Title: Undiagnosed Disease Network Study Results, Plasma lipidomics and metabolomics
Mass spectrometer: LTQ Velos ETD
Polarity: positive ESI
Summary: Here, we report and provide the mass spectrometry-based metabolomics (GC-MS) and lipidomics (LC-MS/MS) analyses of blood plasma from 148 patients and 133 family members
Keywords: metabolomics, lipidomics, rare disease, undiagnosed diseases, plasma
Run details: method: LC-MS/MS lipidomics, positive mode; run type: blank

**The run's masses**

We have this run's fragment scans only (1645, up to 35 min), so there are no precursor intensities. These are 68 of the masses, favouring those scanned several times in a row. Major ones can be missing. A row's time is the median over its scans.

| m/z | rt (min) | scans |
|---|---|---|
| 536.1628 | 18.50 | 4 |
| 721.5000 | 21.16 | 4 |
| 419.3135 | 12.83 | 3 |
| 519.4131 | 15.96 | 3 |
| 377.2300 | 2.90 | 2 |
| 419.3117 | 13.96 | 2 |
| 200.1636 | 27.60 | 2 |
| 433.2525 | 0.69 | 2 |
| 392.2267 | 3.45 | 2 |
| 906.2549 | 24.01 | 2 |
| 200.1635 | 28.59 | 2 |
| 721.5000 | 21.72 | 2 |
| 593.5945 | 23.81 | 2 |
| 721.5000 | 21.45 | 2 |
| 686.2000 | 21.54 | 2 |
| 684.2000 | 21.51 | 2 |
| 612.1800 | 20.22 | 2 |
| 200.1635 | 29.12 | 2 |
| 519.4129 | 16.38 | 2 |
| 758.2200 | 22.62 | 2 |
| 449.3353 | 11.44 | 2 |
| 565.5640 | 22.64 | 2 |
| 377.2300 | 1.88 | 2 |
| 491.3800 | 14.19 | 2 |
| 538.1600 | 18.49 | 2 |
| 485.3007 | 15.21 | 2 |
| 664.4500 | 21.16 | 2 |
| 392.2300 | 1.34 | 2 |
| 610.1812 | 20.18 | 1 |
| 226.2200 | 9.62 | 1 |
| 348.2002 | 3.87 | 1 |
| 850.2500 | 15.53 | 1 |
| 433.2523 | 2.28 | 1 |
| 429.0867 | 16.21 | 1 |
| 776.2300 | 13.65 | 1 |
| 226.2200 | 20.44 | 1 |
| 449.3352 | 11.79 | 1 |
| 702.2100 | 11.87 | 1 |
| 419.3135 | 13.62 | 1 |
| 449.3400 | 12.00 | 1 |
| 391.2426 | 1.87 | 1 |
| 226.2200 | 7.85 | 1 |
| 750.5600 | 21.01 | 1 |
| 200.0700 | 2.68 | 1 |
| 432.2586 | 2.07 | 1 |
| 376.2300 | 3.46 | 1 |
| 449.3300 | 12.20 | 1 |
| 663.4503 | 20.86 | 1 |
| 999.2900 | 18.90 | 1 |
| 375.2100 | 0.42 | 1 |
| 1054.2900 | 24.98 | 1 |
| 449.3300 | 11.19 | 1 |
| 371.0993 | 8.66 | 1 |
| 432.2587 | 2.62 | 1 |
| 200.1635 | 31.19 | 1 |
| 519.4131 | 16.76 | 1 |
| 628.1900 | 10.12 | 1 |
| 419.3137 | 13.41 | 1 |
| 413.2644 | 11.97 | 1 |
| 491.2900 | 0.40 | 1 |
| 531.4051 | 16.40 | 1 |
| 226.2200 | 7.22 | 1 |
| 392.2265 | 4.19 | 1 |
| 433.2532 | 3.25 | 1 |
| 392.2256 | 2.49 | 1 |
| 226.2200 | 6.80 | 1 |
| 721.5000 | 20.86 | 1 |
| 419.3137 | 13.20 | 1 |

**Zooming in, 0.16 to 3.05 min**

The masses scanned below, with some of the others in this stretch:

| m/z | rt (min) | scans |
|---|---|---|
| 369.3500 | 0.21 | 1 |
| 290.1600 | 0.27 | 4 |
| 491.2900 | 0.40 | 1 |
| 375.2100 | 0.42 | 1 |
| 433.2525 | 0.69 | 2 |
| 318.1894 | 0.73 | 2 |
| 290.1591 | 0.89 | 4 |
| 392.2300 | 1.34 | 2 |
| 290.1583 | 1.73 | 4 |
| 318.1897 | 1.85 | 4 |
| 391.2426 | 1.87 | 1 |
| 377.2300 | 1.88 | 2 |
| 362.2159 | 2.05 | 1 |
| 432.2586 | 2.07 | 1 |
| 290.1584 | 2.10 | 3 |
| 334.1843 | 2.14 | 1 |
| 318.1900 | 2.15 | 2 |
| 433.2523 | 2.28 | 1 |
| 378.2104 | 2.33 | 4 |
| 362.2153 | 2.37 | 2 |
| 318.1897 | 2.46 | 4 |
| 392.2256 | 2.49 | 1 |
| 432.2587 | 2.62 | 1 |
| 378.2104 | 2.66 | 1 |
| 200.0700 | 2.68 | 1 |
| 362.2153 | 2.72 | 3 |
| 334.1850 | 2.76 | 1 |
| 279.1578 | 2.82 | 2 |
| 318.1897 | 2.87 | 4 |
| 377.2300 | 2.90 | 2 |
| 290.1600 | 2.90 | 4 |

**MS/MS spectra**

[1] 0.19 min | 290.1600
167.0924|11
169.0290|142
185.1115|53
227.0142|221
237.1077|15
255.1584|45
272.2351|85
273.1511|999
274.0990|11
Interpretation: Composition C13H24NO6+; not identified further. This scan alone may not settle the call. Some main peaks are unassigned, so the spectrum may be mixed.

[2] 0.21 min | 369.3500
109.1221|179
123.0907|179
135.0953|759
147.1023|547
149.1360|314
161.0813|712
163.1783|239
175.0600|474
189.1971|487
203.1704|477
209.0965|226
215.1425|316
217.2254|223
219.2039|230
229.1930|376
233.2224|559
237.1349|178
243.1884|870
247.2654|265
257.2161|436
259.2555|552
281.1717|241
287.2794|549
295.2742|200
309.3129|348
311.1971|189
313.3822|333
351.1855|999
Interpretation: Composition C27H45+; not identified further. This scan alone may not settle the call. Some main peaks are unassigned, so the spectrum may be mixed.

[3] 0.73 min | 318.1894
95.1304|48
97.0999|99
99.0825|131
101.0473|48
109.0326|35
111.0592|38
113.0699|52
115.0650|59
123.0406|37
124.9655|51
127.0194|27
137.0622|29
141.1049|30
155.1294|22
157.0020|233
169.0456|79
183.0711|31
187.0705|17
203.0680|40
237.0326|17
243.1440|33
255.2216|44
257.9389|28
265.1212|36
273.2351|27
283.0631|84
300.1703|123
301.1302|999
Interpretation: Composition C15H28NO6+; not identified further. This scan alone may not settle the call. Some main peaks are unassigned, so the spectrum may be mixed.

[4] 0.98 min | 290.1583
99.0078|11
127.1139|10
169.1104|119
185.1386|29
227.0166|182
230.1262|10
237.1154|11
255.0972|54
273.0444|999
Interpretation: Composition C13H24NO6+; not identified further. This scan alone may not settle the call. Some main peaks are unassigned, so the spectrum may be mixed.

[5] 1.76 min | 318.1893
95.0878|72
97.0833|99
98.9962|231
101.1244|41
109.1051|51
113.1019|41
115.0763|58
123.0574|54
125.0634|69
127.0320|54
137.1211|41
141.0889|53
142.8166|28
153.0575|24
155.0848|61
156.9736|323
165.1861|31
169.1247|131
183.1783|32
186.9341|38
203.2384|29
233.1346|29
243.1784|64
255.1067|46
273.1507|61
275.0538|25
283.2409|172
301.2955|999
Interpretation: Composition C15H28NO6+; not identified further. This scan alone may not settle the call. Some main peaks are unassigned, so the spectrum may be mixed.

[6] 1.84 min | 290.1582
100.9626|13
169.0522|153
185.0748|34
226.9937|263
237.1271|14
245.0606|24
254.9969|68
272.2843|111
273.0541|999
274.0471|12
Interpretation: Composition C13H24NO6+; not identified further. This scan alone may not settle the call. Some main peaks are unassigned, so the spectrum may be mixed.

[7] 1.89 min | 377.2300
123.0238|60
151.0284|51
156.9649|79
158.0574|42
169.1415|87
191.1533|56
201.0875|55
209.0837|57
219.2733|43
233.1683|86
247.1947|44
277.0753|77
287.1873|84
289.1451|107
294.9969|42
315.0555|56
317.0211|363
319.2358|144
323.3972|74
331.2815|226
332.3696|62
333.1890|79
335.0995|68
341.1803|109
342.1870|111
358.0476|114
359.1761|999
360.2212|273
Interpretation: Best ion formula, uncertain: C22H33O5+. This scan alone may not settle the call. Some main peaks are unassigned, so the spectrum may be mixed.

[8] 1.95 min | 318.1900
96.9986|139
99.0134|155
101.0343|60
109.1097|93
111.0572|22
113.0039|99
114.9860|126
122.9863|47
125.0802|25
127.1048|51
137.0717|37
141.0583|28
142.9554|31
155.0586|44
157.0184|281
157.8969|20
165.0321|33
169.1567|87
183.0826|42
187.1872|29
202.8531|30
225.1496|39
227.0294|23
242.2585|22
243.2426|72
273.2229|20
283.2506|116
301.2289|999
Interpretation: Composition C15H28NO6+; not identified further. This scan alone may not settle the call. Some main peaks are unassigned, so the spectrum may be mixed.

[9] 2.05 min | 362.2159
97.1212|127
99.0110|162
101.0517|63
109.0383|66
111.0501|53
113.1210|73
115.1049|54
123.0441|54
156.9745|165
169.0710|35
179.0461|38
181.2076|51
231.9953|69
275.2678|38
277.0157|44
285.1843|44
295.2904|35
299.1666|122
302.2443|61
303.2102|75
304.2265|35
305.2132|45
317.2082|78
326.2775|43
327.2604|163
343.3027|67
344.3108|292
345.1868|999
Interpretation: Composition C17H32NO7+; not identified further. This scan alone may not settle the call. Some main peaks are unassigned, so the spectrum may be mixed.

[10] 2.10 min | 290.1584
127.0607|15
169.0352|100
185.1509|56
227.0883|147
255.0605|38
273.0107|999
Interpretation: Composition C13H24NO6+; not identified further. This scan alone may not settle the call. Some main peaks are unassigned, so the spectrum may be mixed.

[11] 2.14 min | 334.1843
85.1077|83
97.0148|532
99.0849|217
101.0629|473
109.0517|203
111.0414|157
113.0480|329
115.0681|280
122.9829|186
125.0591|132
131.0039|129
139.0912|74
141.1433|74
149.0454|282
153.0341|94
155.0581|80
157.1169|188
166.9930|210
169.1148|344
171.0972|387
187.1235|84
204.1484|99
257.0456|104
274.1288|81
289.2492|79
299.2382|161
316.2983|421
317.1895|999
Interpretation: Composition C15H28NO7+; not identified further. This scan alone may not settle the call. Some main peaks are unassigned, so the spectrum may be mixed.

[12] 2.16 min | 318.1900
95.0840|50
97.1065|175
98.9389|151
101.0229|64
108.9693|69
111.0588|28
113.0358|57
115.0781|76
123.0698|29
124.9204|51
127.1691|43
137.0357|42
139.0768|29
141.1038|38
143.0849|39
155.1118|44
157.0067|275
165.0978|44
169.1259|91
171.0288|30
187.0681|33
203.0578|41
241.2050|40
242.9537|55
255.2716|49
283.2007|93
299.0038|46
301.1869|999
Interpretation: Composition C15H28NO6+; not identified further. This scan alone may not settle the call. Estimated probability 0.97.
Assigned peaks: 101.0229 C4H5O3+

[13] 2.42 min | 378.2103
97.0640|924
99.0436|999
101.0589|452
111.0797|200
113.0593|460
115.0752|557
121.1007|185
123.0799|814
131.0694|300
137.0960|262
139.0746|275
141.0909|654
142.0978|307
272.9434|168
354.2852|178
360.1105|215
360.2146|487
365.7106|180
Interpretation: Fragments with one fitting formula: 121.1007 C9H13+. Formula candidates: C17H32NO8+ 0.36. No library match.

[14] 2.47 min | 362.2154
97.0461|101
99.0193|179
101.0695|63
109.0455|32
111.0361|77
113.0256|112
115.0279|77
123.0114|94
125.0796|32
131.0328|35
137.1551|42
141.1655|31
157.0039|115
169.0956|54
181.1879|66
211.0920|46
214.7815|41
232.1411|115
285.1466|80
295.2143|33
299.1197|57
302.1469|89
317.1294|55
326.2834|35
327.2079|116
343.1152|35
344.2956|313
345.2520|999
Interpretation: Best ion formula, uncertain: C17H32NO7+. This scan alone may not settle the call. Some main peaks are unassigned, so the spectrum may be mixed.

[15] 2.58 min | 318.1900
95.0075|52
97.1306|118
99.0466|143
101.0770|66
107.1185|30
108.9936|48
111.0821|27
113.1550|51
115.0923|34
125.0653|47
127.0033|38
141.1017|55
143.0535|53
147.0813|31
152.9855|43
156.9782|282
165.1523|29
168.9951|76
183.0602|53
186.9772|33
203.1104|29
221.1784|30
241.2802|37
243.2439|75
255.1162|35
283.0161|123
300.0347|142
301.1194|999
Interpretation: Composition C15H28NO6+; not identified further. This scan alone may not settle the call. Some main peaks are unassigned, so the spectrum may be mixed.

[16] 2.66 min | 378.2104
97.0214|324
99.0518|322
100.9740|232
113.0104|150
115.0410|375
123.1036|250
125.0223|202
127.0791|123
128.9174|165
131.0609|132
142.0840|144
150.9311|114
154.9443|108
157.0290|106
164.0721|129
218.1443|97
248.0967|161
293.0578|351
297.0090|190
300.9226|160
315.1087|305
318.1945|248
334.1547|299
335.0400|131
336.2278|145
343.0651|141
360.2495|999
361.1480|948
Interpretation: Best ion formula, uncertain: C17H32NO8+. Another ion of the same compound would help confirm this. Some main peaks are unassigned, so the spectrum may be mixed.

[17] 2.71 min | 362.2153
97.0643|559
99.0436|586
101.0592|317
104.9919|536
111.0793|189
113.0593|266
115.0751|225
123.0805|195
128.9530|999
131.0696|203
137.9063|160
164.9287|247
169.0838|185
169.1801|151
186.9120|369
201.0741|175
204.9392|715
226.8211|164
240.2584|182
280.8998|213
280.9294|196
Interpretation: Composition C17H32NO7+; not identified further. This scan alone may not settle the call.

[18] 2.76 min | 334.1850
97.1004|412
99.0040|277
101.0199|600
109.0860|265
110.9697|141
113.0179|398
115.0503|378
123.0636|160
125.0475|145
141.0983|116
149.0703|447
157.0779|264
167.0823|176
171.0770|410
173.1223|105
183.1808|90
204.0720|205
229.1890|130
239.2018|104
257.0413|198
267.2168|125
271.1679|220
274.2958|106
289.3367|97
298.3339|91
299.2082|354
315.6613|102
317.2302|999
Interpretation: Best ion formula, uncertain: C15H28NO7+. This scan alone may not settle the call. Some main peaks are unassigned, so the spectrum may be mixed.

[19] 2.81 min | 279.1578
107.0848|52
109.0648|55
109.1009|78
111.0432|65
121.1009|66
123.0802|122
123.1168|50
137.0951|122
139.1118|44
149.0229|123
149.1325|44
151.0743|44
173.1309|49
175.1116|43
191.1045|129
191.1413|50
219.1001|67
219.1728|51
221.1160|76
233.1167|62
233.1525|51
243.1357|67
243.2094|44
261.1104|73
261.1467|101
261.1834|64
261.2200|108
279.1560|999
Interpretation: Composition C16H23O4+; not identified further. Estimated probability 1.00.
Structure candidates for C16H22O4 [M+H]+, most likely first: Octyl hydrogen phthalate, CCCCCCCCOC(=O)c1ccccc1C(=O)O, p=0.14; not listed, p=0.86
Assigned peaks: 279.1560 C16H23O4+ (precursor); 261.1467 C16H21O3+ (H2O lost); 233.1525 C15H21O2+ (CH2O2 lost); 233.1167 C14H17O3+ (C2H6O lost); 221.1160 C13H17O3+ (C3H6O lost); 219.1001 C13H15O3+ (C3H8O lost); 175.1116 C12H15O+; 151.0743 C9H11O2+; 149.1325 C11H17+; 149.0229 C8H5O3+; 139.1118 C9H15O+; 137.0951 C9H13O+; 123.1168 C9H15+; 123.0802 C8H11O+; 121.1009 C9H13+; 111.0432 C6H7O2+; 109.1009 C8H13+; 109.0648 C7H9O+; 107.0848 C8H11+

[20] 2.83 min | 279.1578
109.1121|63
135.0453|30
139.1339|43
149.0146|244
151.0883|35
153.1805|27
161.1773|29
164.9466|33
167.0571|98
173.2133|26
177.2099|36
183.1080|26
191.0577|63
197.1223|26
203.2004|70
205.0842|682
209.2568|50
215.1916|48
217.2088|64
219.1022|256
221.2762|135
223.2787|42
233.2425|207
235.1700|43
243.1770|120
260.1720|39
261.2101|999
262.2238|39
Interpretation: Composition C16H23O4+; not identified further. This scan alone may not settle the call. Some main peaks are unassigned, so the spectrum may be mixed.

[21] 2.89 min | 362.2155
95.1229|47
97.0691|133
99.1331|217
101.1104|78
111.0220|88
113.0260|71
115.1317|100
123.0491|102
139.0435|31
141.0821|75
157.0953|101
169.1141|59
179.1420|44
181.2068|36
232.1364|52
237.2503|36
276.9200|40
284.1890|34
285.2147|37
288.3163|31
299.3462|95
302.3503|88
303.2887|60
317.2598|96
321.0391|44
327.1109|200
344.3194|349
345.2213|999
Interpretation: Composition C17H32NO7+; not identified further. This scan alone may not settle the call. Some main peaks are unassigned, so the spectrum may be mixed.

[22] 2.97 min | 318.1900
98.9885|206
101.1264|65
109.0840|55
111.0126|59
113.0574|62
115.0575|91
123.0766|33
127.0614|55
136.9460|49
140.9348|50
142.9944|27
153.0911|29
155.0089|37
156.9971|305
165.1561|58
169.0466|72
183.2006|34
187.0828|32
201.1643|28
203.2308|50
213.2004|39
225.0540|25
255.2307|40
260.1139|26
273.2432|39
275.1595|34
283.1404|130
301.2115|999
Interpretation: Composition C15H28NO6+; not identified further. This scan alone may not settle the call. Some main peaks are unassigned, so the spectrum may be mixed.

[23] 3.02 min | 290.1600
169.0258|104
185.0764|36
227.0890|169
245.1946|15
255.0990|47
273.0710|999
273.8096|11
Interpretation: Composition C13H24NO6+; not identified further. This scan alone may not settle the call. Some main peaks are unassigned, so the spectrum may be mixed.

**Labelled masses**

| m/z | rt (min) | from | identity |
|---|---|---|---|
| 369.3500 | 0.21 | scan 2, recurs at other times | probably C27H45+ (the spectrum may be mixed) (perhaps background, or a peak's tail) |
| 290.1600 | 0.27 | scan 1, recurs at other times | probably C13H24NO6+ (the spectrum may be mixed) (perhaps background, or a peak's tail) |
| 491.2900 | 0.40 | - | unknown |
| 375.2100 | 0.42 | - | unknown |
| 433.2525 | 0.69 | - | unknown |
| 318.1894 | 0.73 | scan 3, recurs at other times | probably C15H28NO6+ (the spectrum may be mixed) (perhaps background, or a peak's tail) |
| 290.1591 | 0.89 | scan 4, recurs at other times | probably C13H24NO6+ (the spectrum may be mixed) (perhaps background, or a peak's tail) |
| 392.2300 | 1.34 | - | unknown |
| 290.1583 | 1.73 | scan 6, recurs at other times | probably C13H24NO6+ (the spectrum may be mixed) (perhaps background, or a peak's tail) |
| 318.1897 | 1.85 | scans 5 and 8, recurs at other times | probably C15H28NO6+ (the spectrum may be mixed) (perhaps background, or a peak's tail) |
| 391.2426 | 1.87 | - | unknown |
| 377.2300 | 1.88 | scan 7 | tentatively C22H33O5+ (the spectrum may be mixed) |
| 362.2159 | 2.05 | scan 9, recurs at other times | probably C17H32NO7+ (the spectrum may be mixed) (perhaps background, or a peak's tail) |
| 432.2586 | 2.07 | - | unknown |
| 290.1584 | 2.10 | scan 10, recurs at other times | probably C13H24NO6+ (the spectrum may be mixed) (perhaps background, or a peak's tail) |
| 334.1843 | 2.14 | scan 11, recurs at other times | probably C15H28NO7+ (the spectrum may be mixed) (perhaps background, or a peak's tail) |
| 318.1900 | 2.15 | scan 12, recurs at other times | probably C15H28NO6+ (perhaps background, or a peak's tail) |
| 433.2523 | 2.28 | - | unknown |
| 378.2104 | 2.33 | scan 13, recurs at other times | unknown (perhaps background, or a peak's tail) |
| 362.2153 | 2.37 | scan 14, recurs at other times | tentatively C17H32NO7+ (the spectrum may be mixed) (perhaps background, or a peak's tail) |
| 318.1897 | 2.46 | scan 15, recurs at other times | probably C15H28NO6+ (the spectrum may be mixed) (perhaps background, or a peak's tail) |
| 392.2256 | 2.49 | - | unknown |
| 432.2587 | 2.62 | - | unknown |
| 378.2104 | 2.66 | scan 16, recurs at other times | tentatively C17H32NO8+ (the spectrum may be mixed) (perhaps background, or a peak's tail) |
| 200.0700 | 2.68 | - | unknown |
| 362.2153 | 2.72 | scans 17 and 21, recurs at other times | probably C17H32NO7+ (perhaps background, or a peak's tail) |
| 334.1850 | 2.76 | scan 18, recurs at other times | tentatively C15H28NO7+ (the spectrum may be mixed) (perhaps background, or a peak's tail) |
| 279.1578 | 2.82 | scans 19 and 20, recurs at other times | C16H23O4+ (perhaps background, or a peak's tail) |
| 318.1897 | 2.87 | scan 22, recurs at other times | probably C15H28NO6+ (the spectrum may be mixed) (perhaps background, or a peak's tail) |
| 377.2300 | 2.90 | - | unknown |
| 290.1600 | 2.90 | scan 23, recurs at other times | probably C13H24NO6+ (the spectrum may be mixed) (perhaps background, or a peak's tail) |